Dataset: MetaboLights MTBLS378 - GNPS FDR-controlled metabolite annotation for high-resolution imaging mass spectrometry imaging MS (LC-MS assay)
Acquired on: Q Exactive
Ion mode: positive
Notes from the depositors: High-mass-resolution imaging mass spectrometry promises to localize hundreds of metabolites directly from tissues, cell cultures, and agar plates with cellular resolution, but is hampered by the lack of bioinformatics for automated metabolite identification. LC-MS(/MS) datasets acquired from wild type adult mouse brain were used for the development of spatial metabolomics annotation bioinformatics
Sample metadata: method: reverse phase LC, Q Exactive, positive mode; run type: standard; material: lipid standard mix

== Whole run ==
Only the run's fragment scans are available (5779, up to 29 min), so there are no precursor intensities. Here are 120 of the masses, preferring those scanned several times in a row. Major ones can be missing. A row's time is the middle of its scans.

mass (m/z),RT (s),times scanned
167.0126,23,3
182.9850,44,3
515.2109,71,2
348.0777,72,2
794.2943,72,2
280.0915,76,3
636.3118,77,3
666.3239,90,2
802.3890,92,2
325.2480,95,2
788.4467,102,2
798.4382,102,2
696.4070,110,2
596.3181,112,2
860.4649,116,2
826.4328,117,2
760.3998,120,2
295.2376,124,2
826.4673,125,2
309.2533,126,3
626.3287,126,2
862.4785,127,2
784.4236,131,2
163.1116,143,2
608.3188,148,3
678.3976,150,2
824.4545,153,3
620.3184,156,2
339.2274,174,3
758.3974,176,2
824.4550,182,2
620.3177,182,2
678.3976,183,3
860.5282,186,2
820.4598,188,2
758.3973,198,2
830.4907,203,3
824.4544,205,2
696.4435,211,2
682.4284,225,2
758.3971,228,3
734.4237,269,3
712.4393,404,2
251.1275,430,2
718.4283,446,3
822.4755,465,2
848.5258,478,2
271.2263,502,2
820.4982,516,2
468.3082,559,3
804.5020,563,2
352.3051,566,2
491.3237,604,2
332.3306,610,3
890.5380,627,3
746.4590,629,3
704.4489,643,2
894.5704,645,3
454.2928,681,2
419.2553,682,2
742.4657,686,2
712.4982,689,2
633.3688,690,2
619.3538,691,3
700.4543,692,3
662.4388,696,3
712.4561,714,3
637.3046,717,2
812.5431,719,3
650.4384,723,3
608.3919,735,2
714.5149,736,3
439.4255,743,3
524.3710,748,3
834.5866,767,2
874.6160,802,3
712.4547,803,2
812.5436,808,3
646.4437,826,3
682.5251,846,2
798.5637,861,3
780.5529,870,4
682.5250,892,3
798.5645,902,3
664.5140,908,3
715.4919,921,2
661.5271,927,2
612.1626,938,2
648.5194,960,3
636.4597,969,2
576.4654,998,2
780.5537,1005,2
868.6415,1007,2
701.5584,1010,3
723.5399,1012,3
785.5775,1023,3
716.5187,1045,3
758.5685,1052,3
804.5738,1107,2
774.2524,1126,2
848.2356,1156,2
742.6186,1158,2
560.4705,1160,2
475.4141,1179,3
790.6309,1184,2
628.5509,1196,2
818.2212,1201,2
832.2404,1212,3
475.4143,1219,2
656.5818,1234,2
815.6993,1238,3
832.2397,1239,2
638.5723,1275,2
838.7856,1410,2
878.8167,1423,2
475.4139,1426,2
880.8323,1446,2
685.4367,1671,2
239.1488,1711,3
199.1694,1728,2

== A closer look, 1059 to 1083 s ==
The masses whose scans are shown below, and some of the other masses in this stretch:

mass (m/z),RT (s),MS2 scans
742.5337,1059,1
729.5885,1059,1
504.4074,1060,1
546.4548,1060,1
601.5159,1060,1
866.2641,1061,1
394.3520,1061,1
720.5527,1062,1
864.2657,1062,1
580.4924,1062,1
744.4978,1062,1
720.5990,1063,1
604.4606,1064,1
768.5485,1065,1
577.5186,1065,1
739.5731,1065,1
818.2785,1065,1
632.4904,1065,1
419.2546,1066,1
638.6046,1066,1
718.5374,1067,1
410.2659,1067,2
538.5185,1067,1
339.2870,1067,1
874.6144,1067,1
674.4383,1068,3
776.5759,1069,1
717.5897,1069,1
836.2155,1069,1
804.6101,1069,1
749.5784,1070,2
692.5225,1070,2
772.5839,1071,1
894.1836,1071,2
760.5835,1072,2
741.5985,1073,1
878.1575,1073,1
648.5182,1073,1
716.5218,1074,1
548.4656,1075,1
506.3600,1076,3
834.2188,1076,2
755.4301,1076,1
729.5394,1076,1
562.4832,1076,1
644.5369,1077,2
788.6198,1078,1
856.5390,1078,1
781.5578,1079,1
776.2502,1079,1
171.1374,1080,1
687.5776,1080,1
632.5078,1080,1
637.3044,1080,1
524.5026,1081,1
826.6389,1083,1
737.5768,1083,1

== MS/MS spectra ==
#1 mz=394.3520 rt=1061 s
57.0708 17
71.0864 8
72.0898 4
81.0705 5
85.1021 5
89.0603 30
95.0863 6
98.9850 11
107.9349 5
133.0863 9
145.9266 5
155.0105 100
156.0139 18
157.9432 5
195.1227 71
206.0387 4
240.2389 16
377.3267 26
Tentative composition C21H48NO5+.

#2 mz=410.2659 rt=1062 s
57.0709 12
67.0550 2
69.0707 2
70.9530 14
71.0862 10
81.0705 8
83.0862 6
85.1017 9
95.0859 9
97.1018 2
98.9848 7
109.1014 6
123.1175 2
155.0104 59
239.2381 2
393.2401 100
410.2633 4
Tentatively CPA(16:0/0:0), CCCCCCCCCCCCCCCC(=O)OCC1COP(=O)(O)O1 or a related isomer (C19H37O6P, [M+NH4]+). Confidence 0.52. Class: Glycerophospholipids.
Candidates for C19H37O6P [M+NH4]+, with the chance of each: CPA(16:0/0:0), CCCCCCCCCCCCCCCC(=O)OCC1COP(=O)(O)O1 (40%) | none of these (60%)
Peaks: 57.0709: C4H9+ | 71.0862: C5H11+ | 81.0705: C6H9+ | 83.0862: C6H11+ | 85.1017: C6H13+ | 95.0859: C7H11+ | 98.9848: H4O4P+ | 109.1014: C8H13+ | 155.0104: C3H8O5P+ | 393.2401: C19H38O6P+ (loss of NH3)

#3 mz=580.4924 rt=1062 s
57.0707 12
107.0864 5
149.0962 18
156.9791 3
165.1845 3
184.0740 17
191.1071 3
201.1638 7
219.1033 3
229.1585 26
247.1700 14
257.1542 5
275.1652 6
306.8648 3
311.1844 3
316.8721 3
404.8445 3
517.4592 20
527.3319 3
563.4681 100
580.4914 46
Ion C35H66NO5+, likely [M+NH4]+ of C35H62O5; structure open. Confidence 0.85.
Peaks: 57.0707: C4H9+ | 107.0864: C8H11+ | 149.0962: C10H13O+ | 201.1638: C15H21+ | 247.1700: C16H23O2+ | 257.1542: C17H21O2+ | 275.1652: C17H23O3+ | 563.4681: C35H63O5+ (loss of NH3) | 580.4914: C35H66NO5+ (precursor)

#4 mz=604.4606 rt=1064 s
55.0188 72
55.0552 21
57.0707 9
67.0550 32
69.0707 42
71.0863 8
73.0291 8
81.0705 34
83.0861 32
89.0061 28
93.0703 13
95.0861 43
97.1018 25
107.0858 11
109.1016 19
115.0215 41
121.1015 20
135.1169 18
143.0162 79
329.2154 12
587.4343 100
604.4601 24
Tentative composition C33H66NO6S+. Confidence 0.57.
Peaks: 55.0188: C3H3O+ | 55.0552: C4H7+ | 57.0707: C4H9+ | 67.0550: C5H7+ | 69.0707: C5H9+ | 71.0863: C5H11+ | 73.0291: C3H5O2+ | 81.0705: C6H9+ | 83.0861: C6H11+ | 89.0061: C3H5OS+ | 93.0703: C7H9+ | 95.0861: C7H11+ | 97.1018: C7H13+ | 107.0858: C8H11+ | 109.1016: C8H13+ | 115.0215: C5H7OS+ | 121.1015: C9H13+ | 135.1169: C10H15+ | 143.0162: C6H7O2S+ | 329.2154: C18H33O3S+ | 587.4343: C33H63O6S+ (loss of NH3) | 604.4601: C33H66NO6S+ (precursor)

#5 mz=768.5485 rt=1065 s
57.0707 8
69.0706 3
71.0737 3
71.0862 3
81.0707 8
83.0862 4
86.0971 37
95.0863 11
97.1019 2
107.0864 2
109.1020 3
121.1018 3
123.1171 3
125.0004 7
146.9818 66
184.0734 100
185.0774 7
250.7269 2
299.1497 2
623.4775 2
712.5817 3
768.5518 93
Fragments with one fitting formula: 95.0863 C7H11+, 86.0971 C5H12N+, 81.0707 C6H9+, 57.0707 C4H9+.

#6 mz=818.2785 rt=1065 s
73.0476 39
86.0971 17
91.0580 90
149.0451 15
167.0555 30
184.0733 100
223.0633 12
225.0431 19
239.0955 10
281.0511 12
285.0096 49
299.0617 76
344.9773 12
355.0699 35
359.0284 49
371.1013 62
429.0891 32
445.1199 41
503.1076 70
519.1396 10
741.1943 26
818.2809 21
Fragments with one fitting formula: 149.0451 C5H9O5+, 86.0971 C5H12N+.

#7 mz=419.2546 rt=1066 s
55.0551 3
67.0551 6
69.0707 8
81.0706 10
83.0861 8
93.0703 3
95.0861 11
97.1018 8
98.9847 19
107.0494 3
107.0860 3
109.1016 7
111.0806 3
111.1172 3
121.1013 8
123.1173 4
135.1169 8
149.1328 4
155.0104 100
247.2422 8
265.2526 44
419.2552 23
Tentatively CPA(18:1(9Z)/0:0), CCCCCCCCC=CCCCCCCCC(=O)OCC1COP(=O)(O)O1 or a related isomer (C21H39O6P, [M+H]+). Confidence 0.50. Class: Glycerophospholipids.
Peaks: 67.0551: C5H7+ | 69.0707: C5H9+ | 81.0706: C6H9+ | 83.0861: C6H11+ | 95.0861: C7H11+ | 97.1018: C7H13+ | 98.9847: H4O4P+ | 109.1016: C8H13+ | 121.1013: C9H13+ | 135.1169: C10H15+ | 155.0104: C3H8O5P+ | 247.2422: C18H31+ (loss of C3H9O6P) | 419.2552: C21H40O6P+ (precursor)

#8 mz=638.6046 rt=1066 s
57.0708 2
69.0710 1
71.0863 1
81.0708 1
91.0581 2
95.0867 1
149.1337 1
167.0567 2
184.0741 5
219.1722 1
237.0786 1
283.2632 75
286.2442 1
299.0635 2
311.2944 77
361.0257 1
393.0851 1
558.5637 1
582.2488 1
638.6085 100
Composition C40H80NO4+; not identified further.

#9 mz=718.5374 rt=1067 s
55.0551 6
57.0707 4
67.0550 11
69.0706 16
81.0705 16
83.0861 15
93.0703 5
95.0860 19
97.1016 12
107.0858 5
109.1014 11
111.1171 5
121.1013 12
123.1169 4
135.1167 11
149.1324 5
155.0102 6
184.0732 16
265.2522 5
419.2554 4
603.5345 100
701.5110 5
Composition C39H77NO8P+; not identified further. Confidence 0.99. Class: Glycerophospholipids.
Peaks: 55.0551: C4H7+ | 57.0707: C4H9+ | 67.0550: C5H7+ | 69.0706: C5H9+ | 81.0705: C6H9+ | 83.0861: C6H11+ | 93.0703: C7H9+ | 95.0860: C7H11+ | 97.1016: C7H13+ | 107.0858: C8H11+ | 109.1014: C8H13+ | 111.1171: C8H15+ | 121.1013: C9H13+ | 135.1167: C10H15+ | 149.1324: C11H17+ | 155.0102: C3H8O5P+

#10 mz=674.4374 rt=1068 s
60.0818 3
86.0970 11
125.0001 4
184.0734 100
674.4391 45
Tentative composition C35H65NO9P+. Confidence 0.90. Class: Glycerophospholipids.
Peaks: 86.0970: C5H12N+ | 674.4391: C35H65NO9P+ (precursor)

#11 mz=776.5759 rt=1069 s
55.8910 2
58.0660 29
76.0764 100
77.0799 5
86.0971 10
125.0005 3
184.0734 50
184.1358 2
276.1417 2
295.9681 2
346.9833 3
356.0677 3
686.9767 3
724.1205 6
Fragments with one fitting formula: 86.0971 C5H12N+, 76.0764 C3H10NO+, 58.0660 C3H8N+.

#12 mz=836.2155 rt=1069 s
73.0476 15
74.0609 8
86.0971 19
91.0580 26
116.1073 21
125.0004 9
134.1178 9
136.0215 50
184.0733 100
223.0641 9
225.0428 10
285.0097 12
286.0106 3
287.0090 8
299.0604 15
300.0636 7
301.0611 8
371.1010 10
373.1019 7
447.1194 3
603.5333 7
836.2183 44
Fragments with one fitting formula: 134.1178 C6H16NO2+, 116.1073 C6H14NO+, 86.0971 C5H12N+, 74.0609 C3H8NO+.

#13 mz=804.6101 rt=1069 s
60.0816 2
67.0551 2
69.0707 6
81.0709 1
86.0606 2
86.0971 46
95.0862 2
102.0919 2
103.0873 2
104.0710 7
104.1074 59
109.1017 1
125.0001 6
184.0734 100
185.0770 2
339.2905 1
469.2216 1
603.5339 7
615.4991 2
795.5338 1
Ion C44H87NO9P+, likely [M+H]+ of C44H86NO9P; structure open. Confidence 0.72. Class: Glycerophospholipids.
Peaks: 69.0707: C5H9+ | 86.0971: C5H12N+ | 104.0710: C4H10NO2+ | 104.1074: C5H14NO+

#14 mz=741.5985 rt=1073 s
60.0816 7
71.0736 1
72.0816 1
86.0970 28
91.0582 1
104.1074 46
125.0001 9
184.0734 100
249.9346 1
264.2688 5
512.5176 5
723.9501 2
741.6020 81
Fragments with one fitting formula: 104.1074 C5H14NO+, 86.0970 C5H12N+, 60.0816 C3H10N+.

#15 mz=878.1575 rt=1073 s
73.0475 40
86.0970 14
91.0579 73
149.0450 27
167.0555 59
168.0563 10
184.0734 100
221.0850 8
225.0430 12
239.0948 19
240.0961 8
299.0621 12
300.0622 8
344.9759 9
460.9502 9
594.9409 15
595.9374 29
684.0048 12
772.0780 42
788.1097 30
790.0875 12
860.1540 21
Fragments with one fitting formula: 149.0450 C5H9O5+, 86.0970 C5H12N+.

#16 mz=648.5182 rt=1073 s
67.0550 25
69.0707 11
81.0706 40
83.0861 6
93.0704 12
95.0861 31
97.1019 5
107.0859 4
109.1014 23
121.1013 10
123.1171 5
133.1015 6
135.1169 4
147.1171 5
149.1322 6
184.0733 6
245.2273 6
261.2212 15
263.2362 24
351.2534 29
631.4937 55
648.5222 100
Losses from the precursor: NH3 to 631.4937. Fragments with one fitting formula: 147.1171 C11H15+, 135.1169 C10H15+, 133.1015 C10H13+, 123.1171 C9H15+, 121.1013 C9H13+, 109.1014 C8H13+, 107.0859 C8H11+, 97.1019 C7H13+, 95.0861 C7H11+, 93.0704 C7H9+, 83.0861 C6H11+, 81.0706 C6H9+, 69.0707 C5H9+, 67.0550 C5H7+.

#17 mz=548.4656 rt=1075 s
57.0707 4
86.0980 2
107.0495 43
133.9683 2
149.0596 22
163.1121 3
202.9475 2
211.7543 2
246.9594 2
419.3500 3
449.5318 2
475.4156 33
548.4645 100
Fragments with one fitting formula: 163.1121 C11H15O+, 107.0495 C7H7O+, 57.0707 C4H9+.

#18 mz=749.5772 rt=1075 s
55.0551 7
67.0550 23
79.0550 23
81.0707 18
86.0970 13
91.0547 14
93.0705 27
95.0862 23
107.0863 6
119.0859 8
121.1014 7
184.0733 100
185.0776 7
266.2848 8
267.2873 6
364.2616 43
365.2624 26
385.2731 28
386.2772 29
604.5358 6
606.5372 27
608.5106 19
Fragments with one fitting formula: 121.1014 C9H13+, 119.0859 C9H11+, 107.0863 C8H11+, 95.0862 C7H11+, 93.0705 C7H9+, 91.0547 C7H7+, 86.0970 C5H12N+, 81.0707 C6H9+, 79.0550 C6H7+, 67.0550 C5H7+, 55.0551 C4H7+.

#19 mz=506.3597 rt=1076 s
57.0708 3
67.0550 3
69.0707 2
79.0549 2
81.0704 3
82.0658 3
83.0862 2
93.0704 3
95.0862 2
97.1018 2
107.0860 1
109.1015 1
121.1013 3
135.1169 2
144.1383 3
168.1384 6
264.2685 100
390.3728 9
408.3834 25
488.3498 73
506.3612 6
Composition C26H53NO6P+; not identified further.

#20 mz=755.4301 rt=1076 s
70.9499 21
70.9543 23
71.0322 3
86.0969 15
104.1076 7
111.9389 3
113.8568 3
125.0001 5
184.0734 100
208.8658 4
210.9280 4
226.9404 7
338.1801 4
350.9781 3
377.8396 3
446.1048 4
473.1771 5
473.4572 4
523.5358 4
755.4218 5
Fragments with one fitting formula: 104.1076 C5H14NO+, 86.0969 C5H12N+.

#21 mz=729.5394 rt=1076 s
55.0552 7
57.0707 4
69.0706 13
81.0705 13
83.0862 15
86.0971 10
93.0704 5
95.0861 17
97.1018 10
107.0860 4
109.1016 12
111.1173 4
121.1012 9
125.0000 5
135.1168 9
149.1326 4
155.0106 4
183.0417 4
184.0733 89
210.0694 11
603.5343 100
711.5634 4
Fragments with one fitting formula: 135.1168 C10H15+, 121.1012 C9H13+, 109.1016 C8H13+, 97.1018 C7H13+, 95.0861 C7H11+, 93.0704 C7H9+, 86.0971 C5H12N+, 83.0862 C6H11+, 81.0705 C6H9+, 69.0706 C5H9+.

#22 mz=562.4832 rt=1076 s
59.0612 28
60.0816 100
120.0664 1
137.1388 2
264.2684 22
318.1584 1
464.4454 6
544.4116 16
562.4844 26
Tentative composition C35H64NO4+. Confidence 0.51.
Peaks: 60.0816: C3H10N+ | 562.4844: C35H64NO4+ (precursor)

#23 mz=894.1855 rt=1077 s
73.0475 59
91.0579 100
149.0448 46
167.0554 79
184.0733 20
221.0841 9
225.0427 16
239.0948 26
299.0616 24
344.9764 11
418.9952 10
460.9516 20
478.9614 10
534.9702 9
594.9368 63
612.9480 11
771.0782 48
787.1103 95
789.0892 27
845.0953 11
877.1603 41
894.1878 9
Likely siloxane background ion. Confidence 0.95.

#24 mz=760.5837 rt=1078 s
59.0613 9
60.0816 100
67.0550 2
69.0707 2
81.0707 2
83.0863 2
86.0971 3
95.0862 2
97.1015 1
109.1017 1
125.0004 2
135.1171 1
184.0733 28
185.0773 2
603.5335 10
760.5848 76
Ion C42H83NO8P+, likely [M+H]+ of C42H82NO8P; structure open. Confidence 0.74. Class: Glycerophospholipids.
Peaks: 60.0816: C3H10N+ | 760.5848: C42H83NO8P+ (precursor)

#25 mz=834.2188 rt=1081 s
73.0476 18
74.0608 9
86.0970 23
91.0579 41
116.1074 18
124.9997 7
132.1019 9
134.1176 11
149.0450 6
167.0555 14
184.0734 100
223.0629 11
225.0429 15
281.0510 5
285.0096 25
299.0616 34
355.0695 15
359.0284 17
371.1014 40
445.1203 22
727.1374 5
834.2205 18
Likely siloxane background ion. Confidence 0.95.

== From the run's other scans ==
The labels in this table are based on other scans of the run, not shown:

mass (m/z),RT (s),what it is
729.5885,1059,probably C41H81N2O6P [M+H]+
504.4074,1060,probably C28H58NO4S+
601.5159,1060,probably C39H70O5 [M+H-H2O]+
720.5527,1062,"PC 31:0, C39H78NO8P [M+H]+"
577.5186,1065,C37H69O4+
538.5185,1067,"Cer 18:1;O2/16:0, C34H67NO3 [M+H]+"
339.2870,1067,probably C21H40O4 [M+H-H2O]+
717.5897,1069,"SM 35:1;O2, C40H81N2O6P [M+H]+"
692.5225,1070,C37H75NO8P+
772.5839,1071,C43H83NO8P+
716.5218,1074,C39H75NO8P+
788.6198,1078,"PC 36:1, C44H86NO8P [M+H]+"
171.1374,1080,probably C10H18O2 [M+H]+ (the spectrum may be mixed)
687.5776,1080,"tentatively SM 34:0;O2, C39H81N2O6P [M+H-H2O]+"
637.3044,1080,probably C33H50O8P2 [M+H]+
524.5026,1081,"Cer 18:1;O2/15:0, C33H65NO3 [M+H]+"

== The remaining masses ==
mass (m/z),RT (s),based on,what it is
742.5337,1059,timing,probably [M+Na]+ of the molecule that gives 720.5527 (PC 31:0)
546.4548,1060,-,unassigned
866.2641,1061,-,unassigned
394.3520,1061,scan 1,tentatively C21H48NO5+
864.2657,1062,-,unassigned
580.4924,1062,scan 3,probably C35H62O5 [M+NH4]+
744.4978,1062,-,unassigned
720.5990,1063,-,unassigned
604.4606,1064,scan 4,tentatively C33H66NO6S+
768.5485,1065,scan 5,unassigned
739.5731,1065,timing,probably [M+Na]+ of the molecule that gives 717.5897 (SM 35:1;O2)
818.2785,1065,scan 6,unassigned
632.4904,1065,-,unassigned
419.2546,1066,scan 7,"tentatively CPA(18:1(9Z)/0:0) or an isomer, C21H39O6P [M+H]+"
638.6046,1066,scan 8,probably C40H80NO4+
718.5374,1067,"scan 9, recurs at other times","C39H77NO8P+ (perhaps background, or a peak's tail)"
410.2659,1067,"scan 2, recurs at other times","tentatively CPA(16:0/0:0) or an isomer, C19H37O6P [M+NH4]+ (perhaps background, or a peak's tail)"
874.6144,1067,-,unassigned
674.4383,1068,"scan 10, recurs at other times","tentatively C35H65NO9P+ (perhaps background, or a peak's tail)"
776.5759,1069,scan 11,unassigned
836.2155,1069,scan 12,unassigned
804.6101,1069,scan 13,probably C44H86NO9P [M+H]+
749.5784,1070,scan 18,unassigned
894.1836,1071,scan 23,probably a siloxane background ion
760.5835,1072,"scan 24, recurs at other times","probably C42H82NO8P [M+H]+ (perhaps background, or a peak's tail)"
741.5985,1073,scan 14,unassigned
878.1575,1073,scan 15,unassigned
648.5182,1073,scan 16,unassigned
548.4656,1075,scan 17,unassigned
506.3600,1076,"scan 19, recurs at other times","probably C26H53NO6P+ (perhaps background, or a peak's tail)"
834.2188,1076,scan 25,probably a siloxane background ion
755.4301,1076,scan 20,unassigned
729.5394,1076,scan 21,unassigned
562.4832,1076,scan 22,tentatively C35H64NO4+
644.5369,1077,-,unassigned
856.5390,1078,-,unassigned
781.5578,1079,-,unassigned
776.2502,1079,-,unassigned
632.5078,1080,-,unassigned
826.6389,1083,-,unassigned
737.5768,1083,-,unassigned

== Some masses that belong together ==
- At 1062 s, 2 masses probably come from one molecule, PC 31:0 (C39H78NO8P): 720.5527 [M+H]+ and 742.5337 [M+Na]+.
- At 1069 s, 2 masses probably come from one molecule, SM 35:1;O2 (C40H81N2O6P): 717.5897 [M+H]+ and 739.5731 [M+Na]+.